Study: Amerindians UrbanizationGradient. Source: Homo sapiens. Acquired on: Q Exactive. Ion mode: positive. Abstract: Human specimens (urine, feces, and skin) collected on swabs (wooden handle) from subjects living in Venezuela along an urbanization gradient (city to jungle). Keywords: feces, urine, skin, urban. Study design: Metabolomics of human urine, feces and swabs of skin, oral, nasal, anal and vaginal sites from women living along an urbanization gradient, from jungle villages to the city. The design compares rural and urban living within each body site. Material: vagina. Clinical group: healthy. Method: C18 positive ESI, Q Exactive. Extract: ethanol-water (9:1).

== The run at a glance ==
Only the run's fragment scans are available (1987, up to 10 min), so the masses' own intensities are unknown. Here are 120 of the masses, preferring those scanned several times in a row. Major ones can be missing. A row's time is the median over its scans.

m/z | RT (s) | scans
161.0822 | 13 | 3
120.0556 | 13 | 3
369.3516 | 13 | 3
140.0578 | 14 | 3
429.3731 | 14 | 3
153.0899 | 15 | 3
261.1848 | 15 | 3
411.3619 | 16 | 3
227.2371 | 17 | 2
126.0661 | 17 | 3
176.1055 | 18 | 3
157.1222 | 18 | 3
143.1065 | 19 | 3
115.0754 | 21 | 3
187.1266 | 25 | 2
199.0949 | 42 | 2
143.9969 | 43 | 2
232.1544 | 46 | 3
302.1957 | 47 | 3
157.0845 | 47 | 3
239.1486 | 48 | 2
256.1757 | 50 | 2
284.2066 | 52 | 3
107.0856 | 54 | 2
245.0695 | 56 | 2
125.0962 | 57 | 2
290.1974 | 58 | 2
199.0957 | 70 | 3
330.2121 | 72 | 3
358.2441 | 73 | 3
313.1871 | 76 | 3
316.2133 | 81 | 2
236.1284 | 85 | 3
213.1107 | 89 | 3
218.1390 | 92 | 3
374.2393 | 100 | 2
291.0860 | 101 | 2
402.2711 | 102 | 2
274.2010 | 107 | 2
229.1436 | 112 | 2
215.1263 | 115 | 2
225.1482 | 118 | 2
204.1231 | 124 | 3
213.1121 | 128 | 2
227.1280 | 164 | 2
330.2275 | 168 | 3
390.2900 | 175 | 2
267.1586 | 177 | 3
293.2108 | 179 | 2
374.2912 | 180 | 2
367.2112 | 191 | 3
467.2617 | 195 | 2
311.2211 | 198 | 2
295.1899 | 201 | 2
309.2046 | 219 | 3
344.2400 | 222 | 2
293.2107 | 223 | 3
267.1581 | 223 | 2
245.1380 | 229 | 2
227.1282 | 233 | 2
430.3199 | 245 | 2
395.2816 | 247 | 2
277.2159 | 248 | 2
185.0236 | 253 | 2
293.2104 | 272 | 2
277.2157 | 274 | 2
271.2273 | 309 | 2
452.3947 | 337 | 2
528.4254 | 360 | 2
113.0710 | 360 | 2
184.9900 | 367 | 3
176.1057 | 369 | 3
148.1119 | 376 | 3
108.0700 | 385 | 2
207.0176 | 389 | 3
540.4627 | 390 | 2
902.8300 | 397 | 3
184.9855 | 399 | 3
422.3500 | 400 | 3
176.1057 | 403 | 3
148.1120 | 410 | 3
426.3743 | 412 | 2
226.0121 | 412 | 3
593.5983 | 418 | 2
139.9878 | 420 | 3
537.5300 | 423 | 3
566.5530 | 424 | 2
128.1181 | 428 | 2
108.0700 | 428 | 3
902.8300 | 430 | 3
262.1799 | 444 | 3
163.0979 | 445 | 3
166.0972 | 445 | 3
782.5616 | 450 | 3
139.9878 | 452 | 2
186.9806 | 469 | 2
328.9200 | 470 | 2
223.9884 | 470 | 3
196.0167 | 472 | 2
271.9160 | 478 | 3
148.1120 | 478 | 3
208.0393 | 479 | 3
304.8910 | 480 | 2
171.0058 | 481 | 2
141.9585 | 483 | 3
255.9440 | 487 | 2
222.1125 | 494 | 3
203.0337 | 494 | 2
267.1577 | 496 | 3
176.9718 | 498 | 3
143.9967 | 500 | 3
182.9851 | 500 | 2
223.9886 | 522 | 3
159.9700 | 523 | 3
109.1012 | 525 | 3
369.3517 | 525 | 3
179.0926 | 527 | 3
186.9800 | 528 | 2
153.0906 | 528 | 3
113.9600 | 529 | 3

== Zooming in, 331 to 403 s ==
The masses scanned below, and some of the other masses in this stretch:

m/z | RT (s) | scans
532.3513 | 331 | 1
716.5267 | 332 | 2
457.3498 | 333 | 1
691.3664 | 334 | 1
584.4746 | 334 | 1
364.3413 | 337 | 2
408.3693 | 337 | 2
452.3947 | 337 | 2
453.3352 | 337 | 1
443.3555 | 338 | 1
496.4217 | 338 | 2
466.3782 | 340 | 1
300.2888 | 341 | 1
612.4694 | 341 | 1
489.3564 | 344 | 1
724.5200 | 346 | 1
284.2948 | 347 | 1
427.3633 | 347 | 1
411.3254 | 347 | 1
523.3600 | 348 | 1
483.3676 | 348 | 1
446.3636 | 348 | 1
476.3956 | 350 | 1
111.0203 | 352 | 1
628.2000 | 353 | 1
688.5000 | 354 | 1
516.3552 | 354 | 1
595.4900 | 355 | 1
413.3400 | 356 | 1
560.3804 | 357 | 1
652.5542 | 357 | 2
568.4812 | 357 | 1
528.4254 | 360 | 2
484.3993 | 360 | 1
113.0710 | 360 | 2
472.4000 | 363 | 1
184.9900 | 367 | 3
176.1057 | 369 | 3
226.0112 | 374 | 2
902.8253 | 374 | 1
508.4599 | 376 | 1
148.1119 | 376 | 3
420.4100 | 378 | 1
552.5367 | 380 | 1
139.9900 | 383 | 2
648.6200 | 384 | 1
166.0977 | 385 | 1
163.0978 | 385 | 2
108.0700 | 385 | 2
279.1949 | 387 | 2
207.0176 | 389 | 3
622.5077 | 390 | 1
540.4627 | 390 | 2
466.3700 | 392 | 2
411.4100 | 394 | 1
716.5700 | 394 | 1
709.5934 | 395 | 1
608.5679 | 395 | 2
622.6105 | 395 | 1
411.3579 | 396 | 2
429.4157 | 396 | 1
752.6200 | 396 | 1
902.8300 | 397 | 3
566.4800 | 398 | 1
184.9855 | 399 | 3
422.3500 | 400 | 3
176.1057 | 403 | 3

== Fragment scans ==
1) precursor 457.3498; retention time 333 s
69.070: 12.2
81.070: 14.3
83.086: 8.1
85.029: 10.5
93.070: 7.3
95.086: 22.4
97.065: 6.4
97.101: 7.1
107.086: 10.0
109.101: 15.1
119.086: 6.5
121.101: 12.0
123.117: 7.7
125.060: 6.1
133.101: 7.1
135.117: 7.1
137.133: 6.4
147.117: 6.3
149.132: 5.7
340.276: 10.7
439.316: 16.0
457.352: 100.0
Small ions: 149.132 C11H17+, 147.117 C11H15+, 137.133 C10H17+, 135.117 C10H15+, 123.117 C9H15+, 119.086 C9H11+, 109.101 C8H13+, 107.086 C8H11+, 97.101 C7H13+, 97.065 C6H9O+, 95.086 C7H11+, 93.070 C7H9+, 85.029 C4H5O2+, 83.086 C6H11+, 81.070 C6H9+, 69.070 C5H9+.

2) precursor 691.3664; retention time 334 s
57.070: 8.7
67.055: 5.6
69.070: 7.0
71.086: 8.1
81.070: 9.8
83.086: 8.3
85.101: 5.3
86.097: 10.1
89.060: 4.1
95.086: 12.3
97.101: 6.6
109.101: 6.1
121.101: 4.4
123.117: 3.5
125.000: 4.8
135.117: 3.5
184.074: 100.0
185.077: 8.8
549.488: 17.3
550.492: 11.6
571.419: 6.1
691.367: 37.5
Small ions: 109.101 C8H13+, 97.101 C7H13+, 95.086 C7H11+, 86.097 C5H12N+, 85.101 C6H13+, 83.086 C6H11+, 81.070 C6H9+, 71.086 C5H11+, 69.070 C5H9+, 67.055 C5H7+, 57.070 C4H9+.

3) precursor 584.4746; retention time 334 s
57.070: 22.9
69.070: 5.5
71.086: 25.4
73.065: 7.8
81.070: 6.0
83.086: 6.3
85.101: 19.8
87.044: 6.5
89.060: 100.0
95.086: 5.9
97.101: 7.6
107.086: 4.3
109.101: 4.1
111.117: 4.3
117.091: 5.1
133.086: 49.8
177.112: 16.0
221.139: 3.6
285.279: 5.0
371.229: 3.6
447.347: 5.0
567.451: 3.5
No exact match. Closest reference: Polidocanol, CCCCCCCCCCCCOCCOCCOCCOCCOCCOCCOCCOCCOCCO ([M+NH4]+ 600.4681), shifted by -15.9949 (-O). So [M+NH4]+ of C30H62O9. Reads as one oxygen fewer (a deoxy form). The formula is firmer than the structure.
Peak formulas, by exact mass:
- m/z 57.070 C4H9+
- m/z 69.070 C5H9+
- m/z 71.086 C5H11+
- m/z 73.065 C4H9O+
- m/z 83.086 C6H11+
- m/z 85.101 C6H13+
- m/z 87.044 C4H7O2+
- m/z 89.060 C4H9O2+
- m/z 97.101 C7H13+
- m/z 111.117 C8H15+
- m/z 117.091 C6H13O2+
- m/z 177.112 C8H17O4+
- m/z 221.139 C10H21O5+
- m/z 285.279 C18H37O2+

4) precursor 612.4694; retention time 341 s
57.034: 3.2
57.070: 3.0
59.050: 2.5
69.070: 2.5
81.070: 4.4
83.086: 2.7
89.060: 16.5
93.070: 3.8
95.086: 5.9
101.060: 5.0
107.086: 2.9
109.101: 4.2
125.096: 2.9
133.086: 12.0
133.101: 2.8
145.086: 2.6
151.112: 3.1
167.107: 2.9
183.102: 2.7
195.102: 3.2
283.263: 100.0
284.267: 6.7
Small ions: 95.086 C7H11+, 89.060 C4H9O2+. Possible markers: 89.060 (polyethylene glycol unit).

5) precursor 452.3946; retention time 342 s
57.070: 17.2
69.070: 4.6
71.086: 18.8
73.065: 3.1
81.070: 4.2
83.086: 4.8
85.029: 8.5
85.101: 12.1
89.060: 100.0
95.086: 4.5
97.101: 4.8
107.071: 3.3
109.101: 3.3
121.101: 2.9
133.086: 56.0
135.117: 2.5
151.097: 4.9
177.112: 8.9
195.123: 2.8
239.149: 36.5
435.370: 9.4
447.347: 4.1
[M+NH4]+ of C24H50O6; a weak lead is CCCCCCCCCCCCCCOCCOCCOCCOCCOCCO or something close to it. Confidence 0.55. Class: Organooxygen compounds.
Peak formulas, by exact mass:
- m/z 57.070 C4H9+
- m/z 69.070 C5H9+
- m/z 71.086 C5H11+
- m/z 81.070 C6H9+
- m/z 83.086 C6H11+
- m/z 85.029 C4H5O2+
- m/z 85.101 C6H13+
- m/z 95.086 C7H11+
- m/z 97.101 C7H13+
- m/z 151.097 C6H15O4+
- m/z 239.149 C10H23O6+
- m/z 435.370 C24H51O6+ (loss of NH3)

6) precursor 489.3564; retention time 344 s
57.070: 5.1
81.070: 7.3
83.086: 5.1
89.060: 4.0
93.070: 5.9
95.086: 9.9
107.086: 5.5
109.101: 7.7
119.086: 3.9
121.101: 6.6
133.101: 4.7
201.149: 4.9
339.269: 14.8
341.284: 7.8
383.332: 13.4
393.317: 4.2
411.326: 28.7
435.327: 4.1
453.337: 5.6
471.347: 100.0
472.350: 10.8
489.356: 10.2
Ion formula probably C30H49O5+. Confidence 0.59.
Peak formulas, by exact mass:
- m/z 57.070 C4H9+
- m/z 81.070 C6H9+
- m/z 83.086 C6H11+
- m/z 93.070 C7H9+
- m/z 95.086 C7H11+
- m/z 107.086 C8H11+
- m/z 109.101 C8H13+
- m/z 201.149 C11H21O3+
- m/z 339.269 C24H35O+ (loss of C6H14O4)
- m/z 341.284 C24H37O+ (loss of C6H12O4)
- m/z 383.332 C27H43O+ (loss of C3H6O4)
- m/z 393.317 C28H41O+
- m/z 411.326 C28H43O2+ (loss of C2H6O3)
- m/z 435.327 C30H43O2+ (loss of 3 H2O)
- m/z 453.337 C30H45O3+ (loss of 2 H2O)
- m/z 471.347 C30H47O4+ (loss of H2O)
- m/z 489.356 precursor

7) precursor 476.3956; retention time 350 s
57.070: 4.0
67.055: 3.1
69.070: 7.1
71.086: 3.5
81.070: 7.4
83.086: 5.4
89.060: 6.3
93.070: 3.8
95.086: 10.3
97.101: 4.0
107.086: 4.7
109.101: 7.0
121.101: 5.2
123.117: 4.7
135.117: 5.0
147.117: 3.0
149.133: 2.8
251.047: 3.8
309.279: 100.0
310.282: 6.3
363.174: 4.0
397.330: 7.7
The ion is C26H54NO6+. Some main peaks are unassigned, so the spectrum may be mixed.

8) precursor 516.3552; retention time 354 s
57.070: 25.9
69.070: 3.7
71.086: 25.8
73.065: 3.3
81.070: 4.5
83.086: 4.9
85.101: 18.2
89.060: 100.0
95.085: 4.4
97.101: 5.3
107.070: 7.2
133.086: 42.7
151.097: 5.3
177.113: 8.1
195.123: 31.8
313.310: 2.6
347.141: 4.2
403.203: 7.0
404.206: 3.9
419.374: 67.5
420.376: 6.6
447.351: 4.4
[M+NH4]+ of C24H50O8S; a weak lead is CCCCCCCCCCCCCCCCOCCOCCOCCOCCOS(=O)(=O)O or something close to it. Confidence 0.64.
Peak formulas, by exact mass:
- m/z 57.070 C4H9+
- m/z 71.086 C5H11+
- m/z 81.070 C6H9+
- m/z 83.086 C6H11+
- m/z 85.101 C6H13+
- m/z 89.060 C4H9O2+
- m/z 95.085 C7H11+
- m/z 97.101 C7H13+
- m/z 107.070 C4H11O3+
- m/z 151.097 C6H15O4+
- m/z 177.113 C8H17O4+
- m/z 195.123 C8H19O5+
- m/z 419.374 C24H51O5+ (loss of H3NO3S)

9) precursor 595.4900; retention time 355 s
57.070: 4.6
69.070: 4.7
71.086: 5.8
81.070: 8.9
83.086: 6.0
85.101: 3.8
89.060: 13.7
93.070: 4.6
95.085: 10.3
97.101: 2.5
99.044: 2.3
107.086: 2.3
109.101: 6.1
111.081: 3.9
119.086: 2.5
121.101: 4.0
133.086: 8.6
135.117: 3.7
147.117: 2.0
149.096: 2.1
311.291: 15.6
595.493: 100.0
Small ions: 147.117 C11H15+, 135.117 C10H15+, 119.086 C9H11+, 109.101 C8H13+, 107.086 C8H11+, 97.101 C7H13+, 95.085 C7H11+, 93.070 C7H9+, 89.060 C4H9O2+, 85.101 C6H13+, 83.086 C6H11+, 81.070 C6H9+, 71.086 C5H11+, 69.070 C5H9+, 57.070 C4H9+. Possible markers: 89.060 (polyethylene glycol unit).

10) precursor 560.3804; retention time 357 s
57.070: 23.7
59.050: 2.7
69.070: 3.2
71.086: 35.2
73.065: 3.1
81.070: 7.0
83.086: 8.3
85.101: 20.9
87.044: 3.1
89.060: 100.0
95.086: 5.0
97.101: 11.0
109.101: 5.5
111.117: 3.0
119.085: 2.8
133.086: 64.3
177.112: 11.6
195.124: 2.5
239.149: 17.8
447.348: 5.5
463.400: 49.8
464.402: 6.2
Likely formula C26H54O9S ([M+NH4]+, ion C26H58NO9S+). Confidence 0.98. Class: Organic sulfuric acids and derivatives.
Peak formulas, by exact mass:
- m/z 57.070 C4H9+
- m/z 71.086 C5H11+
- m/z 81.070 C6H9+
- m/z 83.086 C6H11+
- m/z 85.101 C6H13+
- m/z 89.060 C4H9O2+
- m/z 95.086 C7H11+
- m/z 97.101 C7H13+
- m/z 109.101 C8H13+
- m/z 177.112 C8H17O4+
- m/z 239.149 C10H23O6+
- m/z 463.400 C26H55O6+ (loss of H3NO3S)
Ranked candidates for C26H54O9S [M+NH4]+:
- CCCCCCCCCCCCCCCCOCCOCCOCCOCCOCCOS(=O)(=O)O: 49%
- not listed: 51%

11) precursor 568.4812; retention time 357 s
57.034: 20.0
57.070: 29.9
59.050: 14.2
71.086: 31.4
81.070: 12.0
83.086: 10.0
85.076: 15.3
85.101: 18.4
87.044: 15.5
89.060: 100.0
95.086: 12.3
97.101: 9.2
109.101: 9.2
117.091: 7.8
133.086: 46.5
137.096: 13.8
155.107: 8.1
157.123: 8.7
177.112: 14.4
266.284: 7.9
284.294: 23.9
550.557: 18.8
The ion is C30H66NO8+. Confidence 1.00. Class: Organooxygen compounds.
Peak formulas, by exact mass:
- m/z 57.034 C3H5O+
- m/z 57.070 C4H9+
- m/z 59.050 C3H7O+
- m/z 71.086 C5H11+
- m/z 81.070 C6H9+
- m/z 83.086 C6H11+
- m/z 85.101 C6H13+
- m/z 87.044 C4H7O2+
- m/z 95.086 C7H11+
- m/z 97.101 C7H13+
- m/z 109.101 C8H13+
- m/z 117.091 C6H13O2+
- m/z 137.096 C9H13O+
- m/z 155.107 C9H15O2+
- m/z 157.123 C9H17O2+
- m/z 266.284 C18H36N+
- m/z 284.294 C18H38NO+

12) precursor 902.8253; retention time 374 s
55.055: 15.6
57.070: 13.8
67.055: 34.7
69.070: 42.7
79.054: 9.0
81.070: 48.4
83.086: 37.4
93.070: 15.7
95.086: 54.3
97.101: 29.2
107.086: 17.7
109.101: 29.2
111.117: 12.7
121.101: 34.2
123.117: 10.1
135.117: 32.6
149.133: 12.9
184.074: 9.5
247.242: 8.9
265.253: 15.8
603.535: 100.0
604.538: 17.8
Small ions: 149.133 C11H17+, 135.117 C10H15+, 123.117 C9H15+, 111.117 C8H15+, 109.101 C8H13+, 107.086 C8H11+, 97.101 C7H13+, 95.086 C7H11+, 93.070 C7H9+, 83.086 C6H11+, 81.070 C6H9+, 79.054 C6H7+, 69.070 C5H9+, 67.055 C5H7+, 57.070 C4H9+, 55.055 C4H7+.

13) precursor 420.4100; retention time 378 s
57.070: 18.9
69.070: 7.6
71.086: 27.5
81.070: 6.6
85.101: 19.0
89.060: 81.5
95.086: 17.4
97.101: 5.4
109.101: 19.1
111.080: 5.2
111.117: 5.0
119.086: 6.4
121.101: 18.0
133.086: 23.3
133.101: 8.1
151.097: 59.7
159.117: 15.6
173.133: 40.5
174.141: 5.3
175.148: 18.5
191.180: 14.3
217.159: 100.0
Small ions: 173.133 C13H17+, 159.117 C12H15+, 119.086 C9H11+, 111.117 C8H15+, 109.101 C8H13+, 97.101 C7H13+, 95.086 C7H11+, 89.060 C4H9O2+, 85.101 C6H13+, 81.070 C6H9+, 71.086 C5H11+, 69.070 C5H9+, 57.070 C4H9+. Possible markers: 89.060 (polyethylene glycol unit).

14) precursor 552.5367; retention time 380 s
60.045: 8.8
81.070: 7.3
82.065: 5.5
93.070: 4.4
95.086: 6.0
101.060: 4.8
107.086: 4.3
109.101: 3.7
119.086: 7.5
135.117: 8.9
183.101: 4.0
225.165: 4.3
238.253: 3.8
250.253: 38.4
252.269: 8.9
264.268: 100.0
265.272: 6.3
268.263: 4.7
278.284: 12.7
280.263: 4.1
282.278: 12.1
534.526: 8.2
Level 3: Cer 35:1;O2 | C35H69NO3 | [M+H]+.
Peak formulas, by exact mass:
- m/z 60.045 C2H6NO+
- m/z 81.070 C6H9+
- m/z 82.065 C5H8N+
- m/z 93.070 C7H9+
- m/z 95.086 C7H11+
- m/z 101.060 C5H9O2+
- m/z 107.086 C8H11+
- m/z 119.086 C9H11+
- m/z 135.117 C10H15+
- m/z 183.101 C10H15O3+
- m/z 250.253 C17H32N+
- m/z 252.269 C17H34N+
- m/z 264.268 C18H34N+
- m/z 268.263 C17H34NO+
- m/z 278.284 C19H36N+
- m/z 280.263 C18H34NO+
- m/z 282.278 C18H36NO+
- m/z 534.526 C35H68NO2+ (loss of H2O)

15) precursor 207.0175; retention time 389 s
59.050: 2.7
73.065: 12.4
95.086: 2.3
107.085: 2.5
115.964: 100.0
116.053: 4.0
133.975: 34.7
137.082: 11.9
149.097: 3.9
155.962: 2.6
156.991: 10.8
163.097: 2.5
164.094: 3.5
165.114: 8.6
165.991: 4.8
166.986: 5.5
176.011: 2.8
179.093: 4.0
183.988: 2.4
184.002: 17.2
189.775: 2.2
Likely inorganic or metal-containing ion. A better scan would help confirm this. Confidence 0.78.

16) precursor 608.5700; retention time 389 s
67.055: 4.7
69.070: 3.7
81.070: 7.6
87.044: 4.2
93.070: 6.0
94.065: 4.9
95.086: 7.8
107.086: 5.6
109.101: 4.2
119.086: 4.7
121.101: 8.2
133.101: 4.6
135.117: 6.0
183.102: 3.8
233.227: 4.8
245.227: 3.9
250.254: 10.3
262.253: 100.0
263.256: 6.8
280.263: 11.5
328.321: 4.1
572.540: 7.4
Tentative formulas, best first: C37H74N3O3+ 0.64. Top candidate: [M+H]+ of C37H73N3O3. Under C37H74N3O3+: assigned product ions: 328.321 C20H42NO2+, 280.263 C18H34NO+, 262.253 C18H32N+, 250.254 C17H32N+, 233.227 C17H29+, 135.117 C10H15+, 119.086 C9H11+, 109.101 C8H13+, 107.086 C8H11+, 95.086 C7H11+, 94.065 C6H8N+, 93.070 C7H9+, 87.044 C4H7O2+, 81.070 C6H9+, 67.055 C5H7+.

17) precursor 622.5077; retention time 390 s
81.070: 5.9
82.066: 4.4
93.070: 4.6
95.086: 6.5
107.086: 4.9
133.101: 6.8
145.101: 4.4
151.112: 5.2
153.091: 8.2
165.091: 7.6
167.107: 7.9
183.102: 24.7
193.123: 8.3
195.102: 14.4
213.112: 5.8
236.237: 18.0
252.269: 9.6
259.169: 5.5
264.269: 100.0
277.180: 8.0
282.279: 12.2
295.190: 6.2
Ion formula probably C37H68NO6+. This ion alone may not settle the call. Confidence 0.62.
Peak formulas, by exact mass:
- m/z 81.070 C6H9+
- m/z 82.066 C5H8N+
- m/z 93.070 C7H9+
- m/z 95.086 C7H11+
- m/z 107.086 C8H11+
- m/z 145.101 C11H13+
- m/z 151.112 C10H15O+
- m/z 153.091 C9H13O2+
- m/z 165.091 C10H13O2+
- m/z 167.107 C10H15O2+
- m/z 183.102 C10H15O3+
- m/z 193.123 C12H17O2+
- m/z 195.102 C11H15O3+
- m/z 213.112 C11H17O4+
- m/z 236.237 C16H30N+
- m/z 252.269 C17H34N+
- m/z 259.169 C17H23O2+
- m/z 264.269 C18H34N+
- m/z 277.180 C17H25O3+
- m/z 282.279 C18H36NO+
- m/z 295.190 C17H27O4+

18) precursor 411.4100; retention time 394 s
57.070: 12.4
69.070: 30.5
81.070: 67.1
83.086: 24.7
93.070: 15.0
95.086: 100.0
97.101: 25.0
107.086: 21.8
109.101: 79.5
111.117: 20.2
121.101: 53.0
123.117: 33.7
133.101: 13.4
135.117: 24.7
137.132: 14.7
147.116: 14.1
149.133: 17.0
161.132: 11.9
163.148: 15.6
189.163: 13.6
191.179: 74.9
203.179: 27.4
Small ions: 163.148 C12H19+, 161.132 C12H17+, 149.133 C11H17+, 147.116 C11H15+, 137.132 C10H17+, 135.117 C10H15+, 123.117 C9H15+, 111.117 C8H15+, 109.101 C8H13+, 107.086 C8H11+, 97.101 C7H13+, 95.086 C7H11+, 93.070 C7H9+, 83.086 C6H11+, 81.070 C6H9+, 69.070 C5H9+, 57.070 C4H9+.

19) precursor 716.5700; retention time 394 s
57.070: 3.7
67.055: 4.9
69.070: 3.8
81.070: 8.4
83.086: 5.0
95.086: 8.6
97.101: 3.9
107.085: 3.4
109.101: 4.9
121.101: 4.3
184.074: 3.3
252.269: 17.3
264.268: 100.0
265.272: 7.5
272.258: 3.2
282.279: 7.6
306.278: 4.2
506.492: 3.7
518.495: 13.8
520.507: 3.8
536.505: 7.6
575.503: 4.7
Probably HexCer 34:1;O3, C40H77NO9, as [M+H]+. Confidence 0.72.
Peak formulas, by exact mass:
- m/z 67.055 C5H7+
- m/z 81.070 C6H9+
- m/z 83.086 C6H11+
- m/z 95.086 C7H11+
- m/z 109.101 C8H13+
- m/z 252.269 C17H34N+
- m/z 264.268 C18H34N+
- m/z 282.279 C18H36NO+
- m/z 306.278 C20H36NO+
- m/z 518.495 C34H64NO2+ (loss of C6H14O7)
- m/z 536.505 C34H66NO3+ (loss of C6H12O6)
- m/z 575.503 C37H67O4+

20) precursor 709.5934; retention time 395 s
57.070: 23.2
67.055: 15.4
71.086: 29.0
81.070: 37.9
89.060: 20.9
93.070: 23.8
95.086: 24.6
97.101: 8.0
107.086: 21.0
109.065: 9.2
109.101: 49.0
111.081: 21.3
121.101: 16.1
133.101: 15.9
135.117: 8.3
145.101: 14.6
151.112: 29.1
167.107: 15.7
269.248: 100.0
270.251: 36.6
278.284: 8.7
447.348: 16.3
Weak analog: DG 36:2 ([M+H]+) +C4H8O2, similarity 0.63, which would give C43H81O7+. Tentative formulas, best first: C50H77O2+ 0.23; C43H81O7+ 0.18. Small ions: 151.112 C10H15O+, 145.101 C11H13+, 135.117 C10H15+, 109.101 C8H13+, 109.065 C7H9O+, 107.086 C8H11+, 97.101 C7H13+, 95.086 C7H11+, 93.070 C7H9+, 89.060 C4H9O2+, 81.070 C6H9+, 71.086 C5H11+, 67.055 C5H7+, 57.070 C4H9+. Possible markers: 89.060 (polyethylene glycol unit).

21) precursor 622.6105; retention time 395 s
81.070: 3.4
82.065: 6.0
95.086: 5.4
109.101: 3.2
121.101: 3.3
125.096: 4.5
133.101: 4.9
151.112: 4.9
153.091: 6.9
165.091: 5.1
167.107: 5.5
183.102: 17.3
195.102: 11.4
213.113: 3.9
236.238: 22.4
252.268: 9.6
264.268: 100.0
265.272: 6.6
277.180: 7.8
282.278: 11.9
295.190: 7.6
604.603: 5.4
Cer 18:1;O2/22:0, C40H79NO3, [M+H]+; ceramide by its class-specific fragments.
Peak formulas, by exact mass:
- m/z 82.065 C5H8N+
- m/z 95.086 C7H11+
- m/z 125.096 C8H13O+
- m/z 151.112 C10H15O+
- m/z 153.091 C9H13O2+
- m/z 165.091 C10H13O2+
- m/z 167.107 C10H15O2+
- m/z 183.102 C10H15O3+
- m/z 236.238 C16H30N+
- m/z 252.268 C17H34N+
- m/z 264.268 C18H34N+
- m/z 282.278 C18H36NO+
- m/z 604.603 C40H78NO2+ (loss of H2O)

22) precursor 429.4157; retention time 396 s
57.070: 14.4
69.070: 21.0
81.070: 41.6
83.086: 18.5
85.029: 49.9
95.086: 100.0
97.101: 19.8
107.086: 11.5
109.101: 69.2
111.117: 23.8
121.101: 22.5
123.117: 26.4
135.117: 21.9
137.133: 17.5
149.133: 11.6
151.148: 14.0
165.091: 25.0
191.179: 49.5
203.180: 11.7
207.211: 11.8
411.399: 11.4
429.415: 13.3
Small ions: 151.148 C11H19+, 149.133 C11H17+, 137.133 C10H17+, 135.117 C10H15+, 123.117 C9H15+, 111.117 C8H15+, 109.101 C8H13+, 107.086 C8H11+, 97.101 C7H13+, 95.086 C7H11+, 85.029 C4H5O2+, 83.086 C6H11+, 81.070 C6H9+, 69.070 C5H9+, 57.070 C4H9+.

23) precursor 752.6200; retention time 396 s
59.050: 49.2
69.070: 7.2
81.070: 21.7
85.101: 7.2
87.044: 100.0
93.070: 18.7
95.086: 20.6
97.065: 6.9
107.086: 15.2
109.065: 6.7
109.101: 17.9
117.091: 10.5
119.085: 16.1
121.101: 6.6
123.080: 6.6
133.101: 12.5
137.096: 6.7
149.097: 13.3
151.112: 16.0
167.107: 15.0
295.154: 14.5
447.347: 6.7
Tentative formulas, best first: C48H82NO5+ 0.44. Small ions: 149.097 C10H13O+, 119.085 C9H11+, 109.101 C8H13+, 107.086 C8H11+, 95.086 C7H11+, 93.070 C7H9+, 87.044 C4H7O2+, 85.101 C6H13+, 81.070 C6H9+, 69.070 C5H9+, 59.050 C3H7O+.

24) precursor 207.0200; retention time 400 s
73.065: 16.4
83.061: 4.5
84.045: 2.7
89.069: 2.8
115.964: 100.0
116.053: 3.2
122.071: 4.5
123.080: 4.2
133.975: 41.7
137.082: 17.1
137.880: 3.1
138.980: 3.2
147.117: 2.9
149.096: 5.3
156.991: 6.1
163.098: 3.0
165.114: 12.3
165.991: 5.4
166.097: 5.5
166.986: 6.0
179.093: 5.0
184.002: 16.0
Unassigned.

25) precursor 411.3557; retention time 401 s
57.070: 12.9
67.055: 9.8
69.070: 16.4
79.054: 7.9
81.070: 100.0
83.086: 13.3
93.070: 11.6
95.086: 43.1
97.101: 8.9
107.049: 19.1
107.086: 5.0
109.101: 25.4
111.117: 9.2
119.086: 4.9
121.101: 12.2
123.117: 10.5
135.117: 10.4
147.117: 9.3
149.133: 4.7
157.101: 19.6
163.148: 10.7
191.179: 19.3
Tentative formulas, best first: C24H47N2O3+ 0.29. Small ions: 163.148 C12H19+, 157.101 C12H13+, 147.117 C11H15+, 135.117 C10H15+, 123.117 C9H15+, 111.117 C8H15+, 109.101 C8H13+, 97.101 C7H13+, 95.086 C7H11+, 93.070 C7H9+, 83.086 C6H11+, 81.070 C6H9+, 79.054 C6H7+, 69.070 C5H9+, 67.055 C5H7+, 57.070 C4H9+.

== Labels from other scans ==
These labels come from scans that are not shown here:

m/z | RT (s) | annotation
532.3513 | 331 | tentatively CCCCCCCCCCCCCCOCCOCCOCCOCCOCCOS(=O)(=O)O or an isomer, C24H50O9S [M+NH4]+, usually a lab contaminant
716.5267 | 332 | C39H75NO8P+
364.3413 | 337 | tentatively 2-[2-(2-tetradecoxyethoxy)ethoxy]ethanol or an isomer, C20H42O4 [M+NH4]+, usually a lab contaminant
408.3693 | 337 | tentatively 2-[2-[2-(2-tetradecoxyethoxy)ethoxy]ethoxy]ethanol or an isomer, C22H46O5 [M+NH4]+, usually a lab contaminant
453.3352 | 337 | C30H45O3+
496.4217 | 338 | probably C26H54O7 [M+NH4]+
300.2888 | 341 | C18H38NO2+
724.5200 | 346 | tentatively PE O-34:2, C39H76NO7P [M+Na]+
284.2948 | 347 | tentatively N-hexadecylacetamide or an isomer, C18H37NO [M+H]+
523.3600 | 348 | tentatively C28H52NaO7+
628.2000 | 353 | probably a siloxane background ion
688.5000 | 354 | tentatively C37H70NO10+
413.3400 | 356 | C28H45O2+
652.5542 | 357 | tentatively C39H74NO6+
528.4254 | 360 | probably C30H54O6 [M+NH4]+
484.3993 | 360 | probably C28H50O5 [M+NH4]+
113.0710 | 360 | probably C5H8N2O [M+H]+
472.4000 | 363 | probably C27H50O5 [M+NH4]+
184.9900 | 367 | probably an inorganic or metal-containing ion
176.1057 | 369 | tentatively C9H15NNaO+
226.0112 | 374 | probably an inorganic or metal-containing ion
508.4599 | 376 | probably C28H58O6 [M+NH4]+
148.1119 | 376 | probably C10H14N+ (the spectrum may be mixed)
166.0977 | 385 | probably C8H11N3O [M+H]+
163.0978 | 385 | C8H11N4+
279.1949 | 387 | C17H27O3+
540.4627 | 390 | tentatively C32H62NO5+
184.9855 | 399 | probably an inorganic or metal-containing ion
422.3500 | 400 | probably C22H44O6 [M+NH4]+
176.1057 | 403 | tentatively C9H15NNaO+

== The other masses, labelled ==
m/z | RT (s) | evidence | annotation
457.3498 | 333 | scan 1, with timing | probably [M+Na]+ of the molecule that gives 452.3947 (tentatively CCCCCCCCCCCCCCOCCOCCOCCOCCOCCO or an isomer), usually a lab contaminant
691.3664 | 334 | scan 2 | unknown
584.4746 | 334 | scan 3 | probably C30H62O9 [M+NH4]+
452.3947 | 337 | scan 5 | tentatively CCCCCCCCCCCCCCOCCOCCOCCOCCOCCO or an isomer, C24H50O6 [M+NH4]+, usually a lab contaminant
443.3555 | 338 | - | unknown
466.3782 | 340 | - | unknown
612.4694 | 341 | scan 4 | unknown
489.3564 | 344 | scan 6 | tentatively C30H49O5+
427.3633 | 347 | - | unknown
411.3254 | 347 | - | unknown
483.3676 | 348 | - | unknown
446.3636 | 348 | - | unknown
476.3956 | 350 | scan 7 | probably C26H54NO6+ (the spectrum may be mixed)
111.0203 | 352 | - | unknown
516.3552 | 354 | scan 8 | tentatively CCCCCCCCCCCCCCCCOCCOCCOCCOCCOS(=O)(=O)O or an isomer, C24H50O8S [M+NH4]+, usually a lab contaminant
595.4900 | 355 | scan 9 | unknown
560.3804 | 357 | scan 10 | probably C26H54O9S [M+NH4]+
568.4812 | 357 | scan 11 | C30H66NO8+
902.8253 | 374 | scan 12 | unknown
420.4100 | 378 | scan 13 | unknown
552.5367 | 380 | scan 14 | Cer 35:1;O2, C35H69NO3 [M+H]+
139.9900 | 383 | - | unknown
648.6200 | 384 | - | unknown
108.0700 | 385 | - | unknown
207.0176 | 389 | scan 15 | probably an inorganic or metal-containing ion
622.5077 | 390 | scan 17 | tentatively C37H68NO6+
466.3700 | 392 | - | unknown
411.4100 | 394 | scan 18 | unknown
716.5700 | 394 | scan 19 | likely HexCer 34:1;O3, C40H77NO9 [M+H]+
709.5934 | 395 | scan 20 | unknown
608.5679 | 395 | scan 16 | unknown
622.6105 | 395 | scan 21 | Cer 18:1;O2/22:0, C40H79NO3 [M+H]+
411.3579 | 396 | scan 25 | unknown
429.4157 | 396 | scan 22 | unknown
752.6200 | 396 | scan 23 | unknown
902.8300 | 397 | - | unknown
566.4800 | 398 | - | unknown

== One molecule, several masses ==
- At 337 s, 2 masses probably come from one molecule, tentatively CCCCCCCCCCCCCCOCCOCCOCCOCCOCCO or an isomer (C24H50O6), usually a lab contaminant: 452.3947 [M+NH4]+ and 457.3498 [M+Na]+.